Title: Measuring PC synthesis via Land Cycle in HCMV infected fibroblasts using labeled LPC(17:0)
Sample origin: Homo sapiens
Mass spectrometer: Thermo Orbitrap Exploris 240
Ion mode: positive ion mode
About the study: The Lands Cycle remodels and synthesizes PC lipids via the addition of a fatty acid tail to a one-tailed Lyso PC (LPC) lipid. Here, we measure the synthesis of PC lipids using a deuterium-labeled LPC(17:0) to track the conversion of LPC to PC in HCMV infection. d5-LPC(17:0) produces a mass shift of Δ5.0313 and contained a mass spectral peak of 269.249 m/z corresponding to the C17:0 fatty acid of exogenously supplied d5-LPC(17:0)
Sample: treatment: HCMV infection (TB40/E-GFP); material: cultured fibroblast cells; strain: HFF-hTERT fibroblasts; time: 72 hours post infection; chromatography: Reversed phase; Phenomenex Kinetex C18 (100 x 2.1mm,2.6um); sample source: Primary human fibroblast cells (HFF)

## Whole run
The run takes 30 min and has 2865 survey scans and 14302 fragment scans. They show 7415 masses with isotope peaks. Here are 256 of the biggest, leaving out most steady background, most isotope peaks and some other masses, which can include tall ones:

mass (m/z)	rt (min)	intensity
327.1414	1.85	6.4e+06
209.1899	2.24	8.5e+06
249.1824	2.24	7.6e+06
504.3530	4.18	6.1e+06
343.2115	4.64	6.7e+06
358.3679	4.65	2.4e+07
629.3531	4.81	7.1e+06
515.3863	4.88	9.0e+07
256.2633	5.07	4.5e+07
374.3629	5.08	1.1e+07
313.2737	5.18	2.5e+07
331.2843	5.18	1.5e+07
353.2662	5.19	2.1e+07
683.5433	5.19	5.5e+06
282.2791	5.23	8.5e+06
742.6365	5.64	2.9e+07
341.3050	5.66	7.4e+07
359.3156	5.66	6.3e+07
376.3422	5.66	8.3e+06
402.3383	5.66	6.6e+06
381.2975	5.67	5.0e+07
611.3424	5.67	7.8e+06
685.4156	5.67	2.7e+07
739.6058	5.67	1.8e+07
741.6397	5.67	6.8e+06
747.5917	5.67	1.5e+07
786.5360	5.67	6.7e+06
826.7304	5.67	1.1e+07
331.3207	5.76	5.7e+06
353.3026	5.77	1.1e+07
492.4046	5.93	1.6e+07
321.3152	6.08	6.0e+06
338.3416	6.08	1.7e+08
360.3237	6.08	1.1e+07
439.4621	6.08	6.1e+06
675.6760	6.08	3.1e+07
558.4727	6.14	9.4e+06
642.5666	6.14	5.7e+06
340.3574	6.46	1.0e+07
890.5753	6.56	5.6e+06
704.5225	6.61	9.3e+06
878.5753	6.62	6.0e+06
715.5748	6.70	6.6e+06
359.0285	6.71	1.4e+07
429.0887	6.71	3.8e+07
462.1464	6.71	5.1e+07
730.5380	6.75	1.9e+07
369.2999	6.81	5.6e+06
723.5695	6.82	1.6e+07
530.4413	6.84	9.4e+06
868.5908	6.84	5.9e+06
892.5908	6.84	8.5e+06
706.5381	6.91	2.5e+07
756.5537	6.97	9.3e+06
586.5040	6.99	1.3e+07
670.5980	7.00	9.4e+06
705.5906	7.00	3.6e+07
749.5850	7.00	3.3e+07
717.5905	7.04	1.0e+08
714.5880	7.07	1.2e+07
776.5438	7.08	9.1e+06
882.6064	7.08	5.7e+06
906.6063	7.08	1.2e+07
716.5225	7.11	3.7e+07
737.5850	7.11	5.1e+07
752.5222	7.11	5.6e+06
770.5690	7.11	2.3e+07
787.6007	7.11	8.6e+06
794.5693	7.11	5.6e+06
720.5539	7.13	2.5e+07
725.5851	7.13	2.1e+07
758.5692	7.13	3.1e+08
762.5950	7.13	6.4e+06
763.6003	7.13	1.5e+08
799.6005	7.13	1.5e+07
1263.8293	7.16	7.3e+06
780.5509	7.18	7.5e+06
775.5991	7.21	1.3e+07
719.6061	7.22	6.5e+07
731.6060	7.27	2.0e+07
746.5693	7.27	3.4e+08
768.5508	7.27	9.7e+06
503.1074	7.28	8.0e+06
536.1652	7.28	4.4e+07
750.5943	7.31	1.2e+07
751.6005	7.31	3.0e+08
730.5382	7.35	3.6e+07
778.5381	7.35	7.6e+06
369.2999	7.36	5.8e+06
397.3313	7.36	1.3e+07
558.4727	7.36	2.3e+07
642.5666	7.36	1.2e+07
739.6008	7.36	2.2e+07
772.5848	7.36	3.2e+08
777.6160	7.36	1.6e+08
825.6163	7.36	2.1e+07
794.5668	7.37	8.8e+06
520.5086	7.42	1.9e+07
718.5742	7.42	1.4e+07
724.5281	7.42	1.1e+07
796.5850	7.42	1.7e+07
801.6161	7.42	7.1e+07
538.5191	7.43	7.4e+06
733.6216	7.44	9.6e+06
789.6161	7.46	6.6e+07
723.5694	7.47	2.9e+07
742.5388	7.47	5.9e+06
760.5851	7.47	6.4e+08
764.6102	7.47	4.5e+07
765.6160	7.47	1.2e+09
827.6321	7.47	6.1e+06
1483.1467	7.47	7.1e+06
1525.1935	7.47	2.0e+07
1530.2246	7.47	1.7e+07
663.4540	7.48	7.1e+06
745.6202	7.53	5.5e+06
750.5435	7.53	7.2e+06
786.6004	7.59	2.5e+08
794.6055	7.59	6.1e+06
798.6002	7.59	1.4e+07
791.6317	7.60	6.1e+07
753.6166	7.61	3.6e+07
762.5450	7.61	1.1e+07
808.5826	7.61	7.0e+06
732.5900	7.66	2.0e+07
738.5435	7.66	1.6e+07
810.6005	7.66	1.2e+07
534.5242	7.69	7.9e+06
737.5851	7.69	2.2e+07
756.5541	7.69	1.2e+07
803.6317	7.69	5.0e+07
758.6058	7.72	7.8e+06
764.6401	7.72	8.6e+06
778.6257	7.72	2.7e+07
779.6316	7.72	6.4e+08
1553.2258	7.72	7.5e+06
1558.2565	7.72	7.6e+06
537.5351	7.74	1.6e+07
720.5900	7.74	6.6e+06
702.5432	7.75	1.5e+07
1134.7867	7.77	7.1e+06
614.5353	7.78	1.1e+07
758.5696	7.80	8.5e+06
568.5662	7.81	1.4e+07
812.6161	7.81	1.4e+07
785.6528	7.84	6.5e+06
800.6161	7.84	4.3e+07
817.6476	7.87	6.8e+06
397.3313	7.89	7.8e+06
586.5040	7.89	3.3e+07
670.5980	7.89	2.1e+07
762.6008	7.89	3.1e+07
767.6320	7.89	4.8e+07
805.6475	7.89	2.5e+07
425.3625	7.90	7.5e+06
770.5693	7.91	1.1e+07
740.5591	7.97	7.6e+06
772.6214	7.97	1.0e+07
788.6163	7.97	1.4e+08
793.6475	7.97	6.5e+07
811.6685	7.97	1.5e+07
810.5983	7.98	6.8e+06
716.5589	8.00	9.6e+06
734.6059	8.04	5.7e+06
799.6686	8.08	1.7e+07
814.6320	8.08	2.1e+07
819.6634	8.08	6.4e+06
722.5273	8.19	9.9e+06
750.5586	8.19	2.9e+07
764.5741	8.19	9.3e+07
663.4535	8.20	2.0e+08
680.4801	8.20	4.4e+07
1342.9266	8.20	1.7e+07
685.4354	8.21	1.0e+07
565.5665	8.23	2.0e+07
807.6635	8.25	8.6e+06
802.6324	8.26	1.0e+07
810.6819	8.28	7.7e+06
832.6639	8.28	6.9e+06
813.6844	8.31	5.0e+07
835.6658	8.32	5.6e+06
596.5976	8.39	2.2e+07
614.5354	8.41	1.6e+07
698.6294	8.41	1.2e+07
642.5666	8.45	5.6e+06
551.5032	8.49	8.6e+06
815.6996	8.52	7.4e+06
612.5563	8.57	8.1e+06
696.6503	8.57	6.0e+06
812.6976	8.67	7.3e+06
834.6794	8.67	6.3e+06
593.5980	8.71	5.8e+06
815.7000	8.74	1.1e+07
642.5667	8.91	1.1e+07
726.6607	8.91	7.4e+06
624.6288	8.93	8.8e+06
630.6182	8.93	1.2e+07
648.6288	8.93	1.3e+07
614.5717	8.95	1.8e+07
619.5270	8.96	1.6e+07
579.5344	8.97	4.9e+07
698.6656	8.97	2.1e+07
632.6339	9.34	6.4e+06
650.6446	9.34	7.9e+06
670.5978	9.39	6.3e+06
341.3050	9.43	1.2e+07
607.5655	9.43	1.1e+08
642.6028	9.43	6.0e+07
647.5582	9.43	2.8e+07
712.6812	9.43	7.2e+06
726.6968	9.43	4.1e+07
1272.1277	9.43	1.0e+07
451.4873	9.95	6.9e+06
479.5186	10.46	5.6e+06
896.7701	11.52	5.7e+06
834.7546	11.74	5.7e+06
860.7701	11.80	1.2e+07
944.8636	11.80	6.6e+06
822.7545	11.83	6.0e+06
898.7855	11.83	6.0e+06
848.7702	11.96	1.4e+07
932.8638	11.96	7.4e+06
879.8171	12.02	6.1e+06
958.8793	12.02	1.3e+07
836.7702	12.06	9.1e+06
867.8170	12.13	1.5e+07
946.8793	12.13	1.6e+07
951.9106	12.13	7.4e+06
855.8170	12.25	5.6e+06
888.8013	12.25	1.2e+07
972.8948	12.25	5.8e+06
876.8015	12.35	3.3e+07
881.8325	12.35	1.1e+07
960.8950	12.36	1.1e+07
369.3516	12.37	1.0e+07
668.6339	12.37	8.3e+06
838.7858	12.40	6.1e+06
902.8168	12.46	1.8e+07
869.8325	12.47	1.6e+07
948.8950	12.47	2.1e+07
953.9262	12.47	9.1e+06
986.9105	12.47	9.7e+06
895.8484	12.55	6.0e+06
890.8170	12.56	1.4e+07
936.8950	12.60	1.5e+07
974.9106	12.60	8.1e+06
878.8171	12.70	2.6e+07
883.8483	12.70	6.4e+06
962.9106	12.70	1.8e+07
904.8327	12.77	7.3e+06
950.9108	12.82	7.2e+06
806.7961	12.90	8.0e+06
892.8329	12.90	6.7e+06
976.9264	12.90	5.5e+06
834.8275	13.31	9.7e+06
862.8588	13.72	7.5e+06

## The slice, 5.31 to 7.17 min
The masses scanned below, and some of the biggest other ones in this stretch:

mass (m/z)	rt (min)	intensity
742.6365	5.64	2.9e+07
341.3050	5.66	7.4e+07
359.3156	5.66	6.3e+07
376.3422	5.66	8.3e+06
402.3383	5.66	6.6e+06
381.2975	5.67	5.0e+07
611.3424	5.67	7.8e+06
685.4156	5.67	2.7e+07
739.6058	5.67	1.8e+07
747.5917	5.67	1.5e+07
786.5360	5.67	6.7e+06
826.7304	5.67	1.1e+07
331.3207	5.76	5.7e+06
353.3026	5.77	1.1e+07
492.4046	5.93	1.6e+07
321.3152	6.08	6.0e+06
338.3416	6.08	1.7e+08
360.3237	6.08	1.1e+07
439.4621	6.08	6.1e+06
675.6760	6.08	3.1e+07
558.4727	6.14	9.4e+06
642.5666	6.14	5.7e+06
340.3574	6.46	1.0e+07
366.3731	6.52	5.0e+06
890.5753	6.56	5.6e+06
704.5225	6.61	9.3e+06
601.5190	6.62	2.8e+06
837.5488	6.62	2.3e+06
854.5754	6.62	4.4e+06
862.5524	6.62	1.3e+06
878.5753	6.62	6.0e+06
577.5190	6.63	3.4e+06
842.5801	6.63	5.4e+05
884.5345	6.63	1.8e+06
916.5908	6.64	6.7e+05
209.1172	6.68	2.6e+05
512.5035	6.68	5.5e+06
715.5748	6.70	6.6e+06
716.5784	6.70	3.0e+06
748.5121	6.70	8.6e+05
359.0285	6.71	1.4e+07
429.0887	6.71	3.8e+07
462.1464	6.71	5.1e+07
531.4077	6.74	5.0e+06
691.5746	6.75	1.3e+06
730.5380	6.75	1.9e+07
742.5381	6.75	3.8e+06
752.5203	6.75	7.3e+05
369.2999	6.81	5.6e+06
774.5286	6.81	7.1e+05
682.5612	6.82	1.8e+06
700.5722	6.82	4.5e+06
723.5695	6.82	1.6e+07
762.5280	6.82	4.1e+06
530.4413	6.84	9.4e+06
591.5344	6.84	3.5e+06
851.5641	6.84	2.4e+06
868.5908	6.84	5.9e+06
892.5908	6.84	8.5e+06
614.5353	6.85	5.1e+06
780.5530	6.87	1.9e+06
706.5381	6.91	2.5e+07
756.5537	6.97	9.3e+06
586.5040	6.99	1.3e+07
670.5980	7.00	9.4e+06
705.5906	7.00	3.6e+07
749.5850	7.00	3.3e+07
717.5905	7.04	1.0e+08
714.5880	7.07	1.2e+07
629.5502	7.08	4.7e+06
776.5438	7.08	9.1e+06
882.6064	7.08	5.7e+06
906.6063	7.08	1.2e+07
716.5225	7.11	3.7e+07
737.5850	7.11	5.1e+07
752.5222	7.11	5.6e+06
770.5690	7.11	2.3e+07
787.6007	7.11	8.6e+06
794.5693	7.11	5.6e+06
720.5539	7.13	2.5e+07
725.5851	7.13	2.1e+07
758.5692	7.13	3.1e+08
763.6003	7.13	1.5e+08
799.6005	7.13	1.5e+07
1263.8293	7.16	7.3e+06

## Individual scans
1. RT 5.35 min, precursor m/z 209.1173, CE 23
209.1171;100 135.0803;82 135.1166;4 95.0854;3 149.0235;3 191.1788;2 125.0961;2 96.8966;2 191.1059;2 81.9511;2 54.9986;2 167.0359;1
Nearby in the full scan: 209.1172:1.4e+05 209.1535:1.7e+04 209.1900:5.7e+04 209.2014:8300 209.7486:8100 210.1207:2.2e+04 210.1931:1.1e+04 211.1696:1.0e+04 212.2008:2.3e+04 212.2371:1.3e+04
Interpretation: Ion formula C12H17O3+; adduct and structure open.
Annotated peaks: 135.0803 C9H11O+ (loss of C3H6O2) | 135.1166 C10H15+ (loss of C2H2O3) | 209.1171 C12H17O3+ (precursor)

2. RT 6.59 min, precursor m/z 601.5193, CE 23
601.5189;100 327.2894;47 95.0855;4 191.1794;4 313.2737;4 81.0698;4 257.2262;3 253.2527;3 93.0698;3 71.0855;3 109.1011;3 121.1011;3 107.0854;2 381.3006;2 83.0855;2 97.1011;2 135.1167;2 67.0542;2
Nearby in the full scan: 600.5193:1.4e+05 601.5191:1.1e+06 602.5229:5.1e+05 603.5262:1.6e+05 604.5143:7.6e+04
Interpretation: Best ion formula, uncertain: C39H69O4+.
Annotated peaks: 71.0855 C5H11+ | 81.0698 C6H9+ | 83.0855 C6H11+ | 93.0698 C7H9+ | 95.0855 C7H11+ | 97.1011 C7H13+ | 107.0854 C8H11+ | 109.1011 C8H13+ | 121.1011 C9H13+ | 135.1167 C10H15+ | 191.1794 C14H23+ | 253.2527 C17H33O+ | 257.2262 C19H29+ | 313.2737 C19H37O3+ | 327.2894 C20H39O3+ | 381.3006 C23H41O4+ | 601.5189 C39H69O4+ (precursor)

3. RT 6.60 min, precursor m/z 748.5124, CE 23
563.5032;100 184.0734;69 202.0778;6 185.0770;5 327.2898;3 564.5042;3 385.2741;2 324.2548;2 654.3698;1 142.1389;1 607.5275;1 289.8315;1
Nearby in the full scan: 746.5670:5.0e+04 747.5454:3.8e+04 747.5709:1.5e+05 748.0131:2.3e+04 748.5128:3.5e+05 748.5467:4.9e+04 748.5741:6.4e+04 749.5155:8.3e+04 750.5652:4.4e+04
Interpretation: Fragments are those of a phosphatidylserine. Mass fits PS 33:1, C39H74NO10P, as [M+H]+. Only the total of carbons and double bonds is known.
Annotated peaks: 563.5032 C36H67O4+

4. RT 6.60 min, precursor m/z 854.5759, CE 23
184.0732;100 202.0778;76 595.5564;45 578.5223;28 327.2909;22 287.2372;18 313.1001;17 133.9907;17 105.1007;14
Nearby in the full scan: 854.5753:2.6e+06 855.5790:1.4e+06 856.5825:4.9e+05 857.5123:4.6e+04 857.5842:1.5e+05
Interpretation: Best ion formula, uncertain: C43H85NO13P+. Likely class: Glycerophospholipids. Another ion of the same compound would help confirm this.
Annotated peaks: 184.0732 C5H15NO4P+ | 287.2372 C20H31O+

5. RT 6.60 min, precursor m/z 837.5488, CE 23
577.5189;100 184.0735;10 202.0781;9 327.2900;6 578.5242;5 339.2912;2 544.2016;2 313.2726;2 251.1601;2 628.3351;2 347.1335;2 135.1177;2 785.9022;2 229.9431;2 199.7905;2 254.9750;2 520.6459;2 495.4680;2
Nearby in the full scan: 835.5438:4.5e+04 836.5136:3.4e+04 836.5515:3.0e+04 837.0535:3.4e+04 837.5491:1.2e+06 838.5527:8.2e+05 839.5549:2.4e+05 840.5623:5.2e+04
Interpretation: C43H82O13P+; most likely C43H81O13P as [M+H]+. No structure assigned. Likely class: Glycerophospholipids.
Annotated peaks: 327.2900 C20H39O3+ | 577.5189 C37H69O4+

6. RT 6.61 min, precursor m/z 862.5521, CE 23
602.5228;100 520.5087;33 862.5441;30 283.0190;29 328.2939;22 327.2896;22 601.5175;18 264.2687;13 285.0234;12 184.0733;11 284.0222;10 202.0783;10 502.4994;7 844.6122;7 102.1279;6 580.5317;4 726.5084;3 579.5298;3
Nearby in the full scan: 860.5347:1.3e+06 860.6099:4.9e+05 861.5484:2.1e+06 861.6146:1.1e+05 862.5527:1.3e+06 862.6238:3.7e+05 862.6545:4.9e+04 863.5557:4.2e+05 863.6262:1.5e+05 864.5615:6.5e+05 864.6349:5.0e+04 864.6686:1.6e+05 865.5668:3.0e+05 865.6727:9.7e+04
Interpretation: Best ion formula, uncertain: C45H82O13P+. The selected precursor is its M+1 isotope peak.

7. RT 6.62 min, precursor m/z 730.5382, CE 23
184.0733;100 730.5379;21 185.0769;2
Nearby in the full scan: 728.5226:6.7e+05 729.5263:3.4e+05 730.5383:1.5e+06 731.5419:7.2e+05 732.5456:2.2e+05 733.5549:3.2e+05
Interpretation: C40H77NO8P+; most likely C40H76NO8P as [M+H]+. No structure assigned. Likely class: Glycerophospholipids.
Annotated peaks: 184.0733 C5H15NO4P+ | 730.5379 C40H77NO8P+ (precursor)

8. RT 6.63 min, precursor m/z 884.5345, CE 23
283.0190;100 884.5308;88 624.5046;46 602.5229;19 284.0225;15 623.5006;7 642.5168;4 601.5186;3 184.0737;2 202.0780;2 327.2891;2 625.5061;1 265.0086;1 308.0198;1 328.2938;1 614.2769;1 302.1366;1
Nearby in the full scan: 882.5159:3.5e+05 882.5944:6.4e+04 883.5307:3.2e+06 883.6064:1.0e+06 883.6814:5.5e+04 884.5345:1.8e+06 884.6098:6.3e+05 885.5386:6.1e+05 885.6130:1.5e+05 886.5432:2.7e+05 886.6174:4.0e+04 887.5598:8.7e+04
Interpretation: Likely the lipid PI 36:3 (C45H81O13P, [M+Na]+). The selected precursor is its M+1 isotope peak.

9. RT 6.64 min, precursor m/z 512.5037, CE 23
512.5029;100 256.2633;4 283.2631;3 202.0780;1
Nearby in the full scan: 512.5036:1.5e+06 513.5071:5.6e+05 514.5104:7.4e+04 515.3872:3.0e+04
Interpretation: Ion formula C32H66NO3+; adduct and structure open.
Annotated peaks: 256.2633 C16H34NO+ | 283.2631 C18H35O2+ | 512.5029 C32H66NO3+ (precursor)

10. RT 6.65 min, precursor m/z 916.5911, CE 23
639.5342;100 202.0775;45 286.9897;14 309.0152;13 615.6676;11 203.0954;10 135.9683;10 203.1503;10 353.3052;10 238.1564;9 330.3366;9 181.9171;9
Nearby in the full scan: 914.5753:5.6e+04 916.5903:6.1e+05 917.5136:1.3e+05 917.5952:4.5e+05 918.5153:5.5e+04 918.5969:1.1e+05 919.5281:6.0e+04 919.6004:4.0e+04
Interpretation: Fragments are those of a phosphatidylinositol. Mass fits PI 39:5, C48H83O13P, as [M+NH4]+. Sum composition; the individual chains are not resolved.
Annotated peaks: 238.1564 C10H25NO3P+ | 309.0152 C13H10O7P+ | 330.3366 C20H44NO2+ | 353.3052 C22H41O3+ | 639.5342 C42H71O4+

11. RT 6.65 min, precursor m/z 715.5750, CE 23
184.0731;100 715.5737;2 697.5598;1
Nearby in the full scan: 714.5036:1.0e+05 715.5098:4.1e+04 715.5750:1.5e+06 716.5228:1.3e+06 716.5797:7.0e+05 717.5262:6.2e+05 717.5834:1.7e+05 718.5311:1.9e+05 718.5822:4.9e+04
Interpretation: Likely the lipid SM 35:2;O2 (C40H79N2O6P, [M+H]+).
Annotated peaks: 184.0731 C5H15NO4P+ | 715.5737 C40H80N2O6P+ (precursor)

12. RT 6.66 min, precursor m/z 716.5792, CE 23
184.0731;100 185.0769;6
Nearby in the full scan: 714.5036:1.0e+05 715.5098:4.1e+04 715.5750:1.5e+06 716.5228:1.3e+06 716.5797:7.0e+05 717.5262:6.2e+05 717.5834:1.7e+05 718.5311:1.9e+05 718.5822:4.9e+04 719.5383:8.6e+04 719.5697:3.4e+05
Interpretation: Likely the lipid SM 35:2;O2 (C40H79N2O6P, [M+H]+). The selected precursor is its M+1 isotope peak. The spectrum may be mixed.

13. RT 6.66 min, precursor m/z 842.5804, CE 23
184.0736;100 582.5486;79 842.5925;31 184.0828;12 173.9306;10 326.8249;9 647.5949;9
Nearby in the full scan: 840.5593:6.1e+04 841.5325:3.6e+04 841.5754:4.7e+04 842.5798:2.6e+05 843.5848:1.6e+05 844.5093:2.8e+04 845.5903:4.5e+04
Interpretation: Tentatively the lipid PS 40:4 (C46H82NO10P, [M+H]+). The selected precursor is its M+2 isotope peak.

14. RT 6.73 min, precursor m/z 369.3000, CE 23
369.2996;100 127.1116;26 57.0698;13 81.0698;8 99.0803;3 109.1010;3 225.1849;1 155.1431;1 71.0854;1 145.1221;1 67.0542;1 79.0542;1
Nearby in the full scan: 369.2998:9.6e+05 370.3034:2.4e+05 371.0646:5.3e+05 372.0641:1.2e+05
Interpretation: Ion formula C22H41O4+; adduct and structure open. Likely class: Fatty Acyls.
Annotated peaks: 57.0698 C4H9+ | 81.0698 C6H9+ | 99.0803 C6H11O+ | 109.1010 C8H13+ | 127.1116 C8H15O+ | 225.1849 C14H25O2+ | 369.2996 C22H41O4+ (precursor)

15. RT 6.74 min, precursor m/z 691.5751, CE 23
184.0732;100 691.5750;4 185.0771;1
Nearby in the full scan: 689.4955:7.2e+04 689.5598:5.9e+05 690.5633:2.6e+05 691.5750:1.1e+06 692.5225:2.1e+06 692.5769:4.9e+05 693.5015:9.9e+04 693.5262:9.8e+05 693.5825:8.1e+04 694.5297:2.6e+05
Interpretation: C38H80N2O6P+; most likely C38H79N2O6P as [M+H]+. No structure assigned. Likely class: Sphingolipids.
Annotated peaks: 184.0732 C5H15NO4P+ | 691.5750 C38H80N2O6P+ (precursor)

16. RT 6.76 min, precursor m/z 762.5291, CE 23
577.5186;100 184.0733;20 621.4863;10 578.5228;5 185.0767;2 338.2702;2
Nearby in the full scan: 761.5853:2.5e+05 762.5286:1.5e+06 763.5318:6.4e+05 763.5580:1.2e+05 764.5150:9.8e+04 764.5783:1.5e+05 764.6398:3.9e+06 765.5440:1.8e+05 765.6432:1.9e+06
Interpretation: phosphatidylserine; PS 34:1; C40H76NO10P; [M+H]+.
Annotated peaks: 577.5186 C37H69O4+ | 621.4863 C34H70O7P+

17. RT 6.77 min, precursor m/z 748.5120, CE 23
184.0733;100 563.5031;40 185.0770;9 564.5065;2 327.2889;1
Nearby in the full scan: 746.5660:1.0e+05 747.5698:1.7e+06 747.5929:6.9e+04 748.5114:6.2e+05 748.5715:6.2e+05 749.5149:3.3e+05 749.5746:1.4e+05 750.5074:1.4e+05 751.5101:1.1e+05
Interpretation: C39H75NO10P+; most likely C39H74NO10P as [M+H]+. No structure assigned. Likely class: Glycerophospholipids.
Annotated peaks: 184.0733 C5H15NO4P+ | 563.5031 C36H67O4+

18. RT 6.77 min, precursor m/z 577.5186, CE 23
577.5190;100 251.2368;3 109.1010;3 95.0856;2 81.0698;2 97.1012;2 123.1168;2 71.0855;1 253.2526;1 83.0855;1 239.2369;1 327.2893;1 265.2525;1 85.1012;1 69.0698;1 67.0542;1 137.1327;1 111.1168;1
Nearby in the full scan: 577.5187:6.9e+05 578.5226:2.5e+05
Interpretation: Appears at about the same time as scan 5, whose fragments include this mass, so it may be a piece broken off in the ion source. Going by this scan only: Ion formula C37H69O4+; adduct and structure open. Likely class: Glycerolipids.
Annotated peaks: 67.0542 C5H7+ | 69.0698 C5H9+ | 71.0855 C5H11+ | 81.0698 C6H9+ | 83.0855 C6H11+ | 85.1012 C6H13+ | 95.0856 C7H11+ | 97.1012 C7H13+ | 109.1010 C8H13+ | 111.1168 C8H15+ | 123.1168 C9H15+ | 137.1327 C10H17+ | 239.2369 C16H31O+ | 251.2368 C17H31O+ | 253.2526 C17H33O+ | 265.2525 C18H33O+ | 327.2893 C20H39O3+ | 577.5190 C37H69O4+ (precursor)

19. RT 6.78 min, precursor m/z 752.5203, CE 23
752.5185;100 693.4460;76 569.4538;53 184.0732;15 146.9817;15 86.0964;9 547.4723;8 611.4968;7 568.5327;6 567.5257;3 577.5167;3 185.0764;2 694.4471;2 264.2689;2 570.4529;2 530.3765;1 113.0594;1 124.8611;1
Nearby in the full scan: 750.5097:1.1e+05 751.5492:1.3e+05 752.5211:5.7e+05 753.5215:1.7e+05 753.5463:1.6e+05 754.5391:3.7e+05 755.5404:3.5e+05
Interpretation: Elutes with scan 7, and together they fit one molecule, C40H76NO8P, as [M+H]+ there and [M+Na]+ here. That would make the ion C40H76NNaO8P+.
Annotated peaks: 86.0964 C5H12N+ | 146.9817 C2H5NaO4P+ | 547.4723 C35H63O4+ | 693.4460 C37H67NaO8P+ (loss of C3H9N) | 752.5185 C40H76NNaO8P+ (precursor)

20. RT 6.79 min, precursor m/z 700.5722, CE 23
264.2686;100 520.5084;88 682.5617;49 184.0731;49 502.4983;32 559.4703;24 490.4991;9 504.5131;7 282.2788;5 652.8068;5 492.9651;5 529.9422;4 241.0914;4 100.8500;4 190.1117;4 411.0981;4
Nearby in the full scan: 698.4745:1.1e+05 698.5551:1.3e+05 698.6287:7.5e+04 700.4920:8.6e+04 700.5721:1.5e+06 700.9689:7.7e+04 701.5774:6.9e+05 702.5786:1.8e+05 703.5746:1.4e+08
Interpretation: HexCer 18:1;O2/16:0, C40H77NO8, [M+H]+; hexosylceramide by its class-specific fragments.
Annotated peaks: 241.0914 C8H17O8+ | 264.2686 C18H34N+ | 282.2788 C18H36NO+ | 490.4991 C33H64NO+ | 502.4983 C34H64NO+ | 504.5131 C34H66NO+ | 520.5084 C34H66NO2+ | 682.5617 C40H76NO7+ (loss of H2O)

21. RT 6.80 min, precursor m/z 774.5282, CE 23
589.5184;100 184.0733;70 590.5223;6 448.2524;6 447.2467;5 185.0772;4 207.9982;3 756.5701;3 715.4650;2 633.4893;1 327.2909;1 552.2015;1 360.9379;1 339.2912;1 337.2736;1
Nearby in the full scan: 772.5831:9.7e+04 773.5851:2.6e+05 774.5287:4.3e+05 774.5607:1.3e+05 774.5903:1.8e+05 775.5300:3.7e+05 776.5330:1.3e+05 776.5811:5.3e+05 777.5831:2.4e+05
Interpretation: Fragments are those of a phosphatidylserine. Mass fits PS 35:2, C41H76NO10P, as [M+H]+. Only the total of carbons and double bonds is known.
Annotated peaks: 589.5184 C38H69O4+

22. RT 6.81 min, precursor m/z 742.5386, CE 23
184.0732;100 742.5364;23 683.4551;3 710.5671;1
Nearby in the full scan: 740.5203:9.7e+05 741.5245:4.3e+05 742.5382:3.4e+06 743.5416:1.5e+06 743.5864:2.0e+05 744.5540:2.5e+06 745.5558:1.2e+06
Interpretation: C41H77NO8P+; most likely C41H76NO8P as [M+H]+. No structure assigned. Likely class: Glycerophospholipids.
Annotated peaks: 184.0732 C5H15NO4P+ | 742.5364 C41H77NO8P+ (precursor)

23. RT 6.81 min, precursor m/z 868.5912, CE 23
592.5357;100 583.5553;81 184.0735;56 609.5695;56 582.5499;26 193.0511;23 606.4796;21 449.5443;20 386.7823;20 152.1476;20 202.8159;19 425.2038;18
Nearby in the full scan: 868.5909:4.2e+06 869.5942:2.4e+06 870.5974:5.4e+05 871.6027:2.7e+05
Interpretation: Ion formula C44H87NO13P+; adduct and structure open. Likely class: Glycerophospholipids. Another ion of the same compound would help confirm this.
Annotated peaks: 184.0735 C5H15NO4P+

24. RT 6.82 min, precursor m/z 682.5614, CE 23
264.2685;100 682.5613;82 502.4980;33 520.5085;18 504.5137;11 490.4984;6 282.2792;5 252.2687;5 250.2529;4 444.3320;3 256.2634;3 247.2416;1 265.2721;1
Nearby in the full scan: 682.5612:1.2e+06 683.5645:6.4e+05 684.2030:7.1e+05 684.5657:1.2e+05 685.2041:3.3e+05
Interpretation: Elutes with scan 20, and the two masses fit one molecule, C40H77NO8, as [M+H]+ there and [M+H-H2O]+ here. The ion is then C40H76NO7+.
Annotated peaks: 250.2529 C17H32N+ | 252.2687 C17H34N+ | 264.2685 C18H34N+ | 282.2792 C18H36NO+ | 490.4984 C33H64NO+ | 502.4980 C34H64NO+ | 504.5137 C34H66NO+ | 520.5085 C34H66NO2+ | 682.5613 C40H76NO7+ (precursor)

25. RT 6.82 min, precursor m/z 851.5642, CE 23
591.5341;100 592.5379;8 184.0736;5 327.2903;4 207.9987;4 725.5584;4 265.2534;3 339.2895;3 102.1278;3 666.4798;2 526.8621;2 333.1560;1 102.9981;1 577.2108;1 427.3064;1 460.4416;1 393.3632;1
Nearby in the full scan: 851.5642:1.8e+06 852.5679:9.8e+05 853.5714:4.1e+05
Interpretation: C44H84O13P+; most likely C44H83O13P as [M+H]+. No structure assigned. Likely class: Glycerophospholipids.
Annotated peaks: 591.5341 C38H71O4+

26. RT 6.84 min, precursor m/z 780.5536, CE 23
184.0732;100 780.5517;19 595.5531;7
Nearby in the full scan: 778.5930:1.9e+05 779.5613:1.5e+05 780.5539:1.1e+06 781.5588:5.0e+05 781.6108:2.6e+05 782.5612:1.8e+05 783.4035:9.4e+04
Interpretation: Lipid PC 36:5 (C44H78NO8P, [M+H]+); chains and positions are not fixed.
Annotated peaks: 184.0732 C5H15NO4P+ | 780.5517 C44H79NO8P+ (precursor)

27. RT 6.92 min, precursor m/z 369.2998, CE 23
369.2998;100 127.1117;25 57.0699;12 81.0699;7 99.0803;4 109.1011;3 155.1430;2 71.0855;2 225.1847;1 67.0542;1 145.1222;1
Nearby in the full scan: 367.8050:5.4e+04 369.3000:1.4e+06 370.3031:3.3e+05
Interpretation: Ion formula C22H41O4+; adduct and structure open. Likely class: Fatty Acyls.
Annotated peaks: 57.0699 C4H9+ | 67.0542 C5H7+ | 71.0855 C5H11+ | 81.0699 C6H9+ | 99.0803 C6H11O+ | 109.1011 C8H13+ | 127.1117 C8H15O+ | 155.1430 C10H19O+ | 225.1847 C14H25O2+ | 369.2998 C22H41O4+ (precursor)

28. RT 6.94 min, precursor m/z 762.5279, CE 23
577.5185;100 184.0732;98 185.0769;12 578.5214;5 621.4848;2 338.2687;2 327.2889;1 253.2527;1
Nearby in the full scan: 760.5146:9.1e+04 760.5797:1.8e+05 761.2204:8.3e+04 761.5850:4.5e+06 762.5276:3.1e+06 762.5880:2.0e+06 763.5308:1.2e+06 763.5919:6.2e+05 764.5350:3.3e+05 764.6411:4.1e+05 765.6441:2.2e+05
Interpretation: Level 3: PS 34:1 | C40H76NO10P | [M+H]+. Only the total of carbons and double bonds is known.
Annotated peaks: 577.5185 C37H69O4+

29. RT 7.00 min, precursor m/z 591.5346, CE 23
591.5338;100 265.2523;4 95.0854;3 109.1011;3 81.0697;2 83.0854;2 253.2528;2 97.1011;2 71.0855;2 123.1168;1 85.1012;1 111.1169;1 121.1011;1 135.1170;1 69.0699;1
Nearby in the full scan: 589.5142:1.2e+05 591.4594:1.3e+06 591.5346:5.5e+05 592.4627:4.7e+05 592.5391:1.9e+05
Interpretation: Comes out with scan 25, which has this ion among its fragments, so it may be a piece formed before the scan. Without that clue: C38H71O4+; most likely C38H72O5 as [M+H-H2O]+. No structure assigned. Likely class: Glycerolipids.
Annotated peaks: 69.0699 C5H9+ | 71.0855 C5H11+ | 81.0697 C6H9+ | 83.0854 C6H11+ | 85.1012 C6H13+ | 95.0854 C7H11+ | 97.1011 C7H13+ | 109.1011 C8H13+ | 111.1169 C8H15+ | 121.1011 C9H13+ | 123.1168 C9H15+ | 135.1170 C10H15+ | 253.2528 C17H33O+ | 265.2523 C18H33O+ | 591.5338 C38H71O4+ (precursor)

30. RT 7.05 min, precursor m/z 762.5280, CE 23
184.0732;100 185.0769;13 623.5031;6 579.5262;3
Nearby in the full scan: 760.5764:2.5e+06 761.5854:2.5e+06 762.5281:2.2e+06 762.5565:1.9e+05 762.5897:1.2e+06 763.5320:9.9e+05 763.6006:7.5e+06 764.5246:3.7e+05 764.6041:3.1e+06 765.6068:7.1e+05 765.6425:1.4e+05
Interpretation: C40H77NO10P+; most likely C40H76NO10P as [M+H]+. No structure assigned. Likely class: Glycerophospholipids.
Annotated peaks: 184.0732 C5H15NO4P+

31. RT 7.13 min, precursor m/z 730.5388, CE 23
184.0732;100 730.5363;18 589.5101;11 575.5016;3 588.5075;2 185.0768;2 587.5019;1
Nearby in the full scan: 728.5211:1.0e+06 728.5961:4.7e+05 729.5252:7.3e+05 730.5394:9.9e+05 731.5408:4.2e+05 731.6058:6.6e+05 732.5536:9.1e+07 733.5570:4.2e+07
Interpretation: PC 32:2, C40H76NO8P, [M+H]+; phosphatidylcholine by its class-specific fragments.
Annotated peaks: 184.0732 C5H15NO4P+ | 730.5363 C40H77NO8P+ (precursor)

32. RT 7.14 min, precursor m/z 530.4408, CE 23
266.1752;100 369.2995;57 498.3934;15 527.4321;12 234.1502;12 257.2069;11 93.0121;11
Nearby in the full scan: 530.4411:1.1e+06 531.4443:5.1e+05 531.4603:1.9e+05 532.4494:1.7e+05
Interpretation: Best ion formula, uncertain: C30H60NO6+.
Annotated peaks: 266.1752 C15H24NO3+ | 369.2995 C22H41O4+

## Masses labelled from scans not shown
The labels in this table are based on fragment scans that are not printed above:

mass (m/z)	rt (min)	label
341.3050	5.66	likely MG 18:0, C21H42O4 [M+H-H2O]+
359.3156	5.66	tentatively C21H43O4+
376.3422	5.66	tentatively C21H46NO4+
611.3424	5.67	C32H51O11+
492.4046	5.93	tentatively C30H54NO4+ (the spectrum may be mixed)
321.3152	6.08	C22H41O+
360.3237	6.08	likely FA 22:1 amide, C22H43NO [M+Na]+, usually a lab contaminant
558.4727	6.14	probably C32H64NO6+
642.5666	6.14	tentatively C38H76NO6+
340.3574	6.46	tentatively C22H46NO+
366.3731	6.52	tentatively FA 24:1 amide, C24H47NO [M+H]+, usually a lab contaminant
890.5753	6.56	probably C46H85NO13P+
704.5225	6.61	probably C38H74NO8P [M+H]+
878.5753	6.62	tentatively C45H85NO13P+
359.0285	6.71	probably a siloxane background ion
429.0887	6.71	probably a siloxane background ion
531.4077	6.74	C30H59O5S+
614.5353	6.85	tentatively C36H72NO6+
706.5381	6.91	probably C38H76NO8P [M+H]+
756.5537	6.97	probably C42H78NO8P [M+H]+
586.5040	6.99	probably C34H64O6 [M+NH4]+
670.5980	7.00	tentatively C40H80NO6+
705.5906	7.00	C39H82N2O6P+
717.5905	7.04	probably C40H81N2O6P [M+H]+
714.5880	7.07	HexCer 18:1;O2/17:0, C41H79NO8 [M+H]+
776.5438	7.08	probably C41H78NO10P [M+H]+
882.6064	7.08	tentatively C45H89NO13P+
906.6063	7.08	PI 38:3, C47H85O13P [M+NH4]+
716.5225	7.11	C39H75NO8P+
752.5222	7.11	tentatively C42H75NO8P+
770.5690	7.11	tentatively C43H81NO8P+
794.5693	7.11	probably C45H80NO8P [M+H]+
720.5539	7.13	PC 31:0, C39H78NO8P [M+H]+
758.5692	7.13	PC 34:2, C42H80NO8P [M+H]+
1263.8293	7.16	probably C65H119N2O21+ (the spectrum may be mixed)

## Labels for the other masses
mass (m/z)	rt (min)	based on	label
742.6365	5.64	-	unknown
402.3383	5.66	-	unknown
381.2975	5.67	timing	probably [M+Na]+ of the molecule that gives 359.3156 (tentatively C21H42O4)
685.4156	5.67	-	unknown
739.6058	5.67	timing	probably [2M+Na]+ of the molecule that gives 341.3050 (likely MG 18:0)
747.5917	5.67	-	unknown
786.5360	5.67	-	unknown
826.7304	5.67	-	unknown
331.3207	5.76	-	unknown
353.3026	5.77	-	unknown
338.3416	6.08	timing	probably [M+H]+ of the molecule that gives 360.3237 (likely FA 22:1 amide), usually a lab contaminant
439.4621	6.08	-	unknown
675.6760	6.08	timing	probably [2M+H]+ of the molecule that gives 360.3237 (likely FA 22:1 amide), usually a lab contaminant
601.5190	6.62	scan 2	tentatively C39H69O4+
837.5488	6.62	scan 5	probably C43H81O13P [M+H]+
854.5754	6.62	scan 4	tentatively C43H85NO13P+
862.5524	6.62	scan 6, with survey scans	probably an isotope peak of 861.5484
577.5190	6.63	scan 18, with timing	C37H69O4+, probably an in-source fragment of the molecule that gives 837.5488 (C43H81O13P)
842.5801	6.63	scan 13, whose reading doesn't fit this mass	unknown
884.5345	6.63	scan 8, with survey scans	probably an isotope peak of 883.5306
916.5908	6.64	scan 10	PI 39:5, C48H83O13P [M+NH4]+
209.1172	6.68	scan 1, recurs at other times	C12H17O3+ (perhaps background, or a peak's tail)
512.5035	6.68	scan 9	C32H66NO3+
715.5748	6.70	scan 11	likely SM 35:2;O2, C40H79N2O6P [M+H]+
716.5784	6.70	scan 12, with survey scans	probably an isotope peak of 715.5748
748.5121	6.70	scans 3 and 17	PS 33:1, C39H74NO10P [M+H]+
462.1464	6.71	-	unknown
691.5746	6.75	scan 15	probably C38H79N2O6P [M+H]+
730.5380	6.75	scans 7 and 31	PC 32:2, C40H76NO8P [M+H]+
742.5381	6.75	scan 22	probably C41H76NO8P [M+H]+
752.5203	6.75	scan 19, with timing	probably [M+Na]+ of the molecule that gives 730.5380 (PC 32:2)
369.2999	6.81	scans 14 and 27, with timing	C22H41O4+, probably an in-source fragment of the molecule that gives 530.4413 (tentatively C30H60NO6+)
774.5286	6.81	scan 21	PS 35:2, C41H76NO10P [M+H]+
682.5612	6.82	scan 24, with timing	probably [M+H-H2O]+ of the molecule that gives 700.5722 (HexCer 18:1;O2/16:0)
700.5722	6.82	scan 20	HexCer 18:1;O2/16:0, C40H77NO8 [M+H]+
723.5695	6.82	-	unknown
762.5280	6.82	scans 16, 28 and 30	PS 34:1, C40H76NO10P [M+H]+
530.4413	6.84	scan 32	tentatively C30H60NO6+
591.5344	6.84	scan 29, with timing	C38H71O4+, probably an in-source fragment of the molecule that gives 851.5641 (C44H83O13P)
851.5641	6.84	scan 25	probably C44H83O13P [M+H]+
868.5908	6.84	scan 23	probably C44H87NO13P+
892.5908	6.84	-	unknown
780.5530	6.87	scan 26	PC 36:5, C44H78NO8P [M+H]+
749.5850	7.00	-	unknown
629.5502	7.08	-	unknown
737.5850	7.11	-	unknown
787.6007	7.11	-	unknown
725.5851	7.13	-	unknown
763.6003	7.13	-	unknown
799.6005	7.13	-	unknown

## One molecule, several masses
- At 5.66 min, 2 masses probably come from one molecule, likely MG 18:0 (C21H42O4): 341.3050 [M+H-H2O]+ and 739.6058 [2M+Na]+.
- At 5.66 min, 2 masses probably come from one molecule, C21H42O4: 359.3156 [M+H]+ and 381.2975 [M+Na]+.
- At 6.08 min, 3 masses probably come from one molecule, likely FA 22:1 amide (C22H43NO), usually a lab contaminant: 360.3237 [M+Na]+, 338.3416 [M+H]+ and 675.6760 [2M+H]+.
- At 6.62 min, 2 masses probably come from one molecule, C43H81O13P: 837.5488 [M+H]+ and 577.5190 fragment.
- At 6.75 min, 2 masses probably come from one molecule, PC 32:2 (C40H76NO8P): 730.5380 [M+H]+ and 752.5203 [M+Na]+.
- At 6.82 min, 2 masses probably come from one molecule, HexCer 18:1;O2/16:0 (C40H77NO8): 700.5722 [M+H]+ and 682.5612 [M+H-H2O]+.
- At 6.84 min, 2 masses probably come from one molecule, C44H83O13P: 851.5641 [M+H]+ and 591.5344 fragment.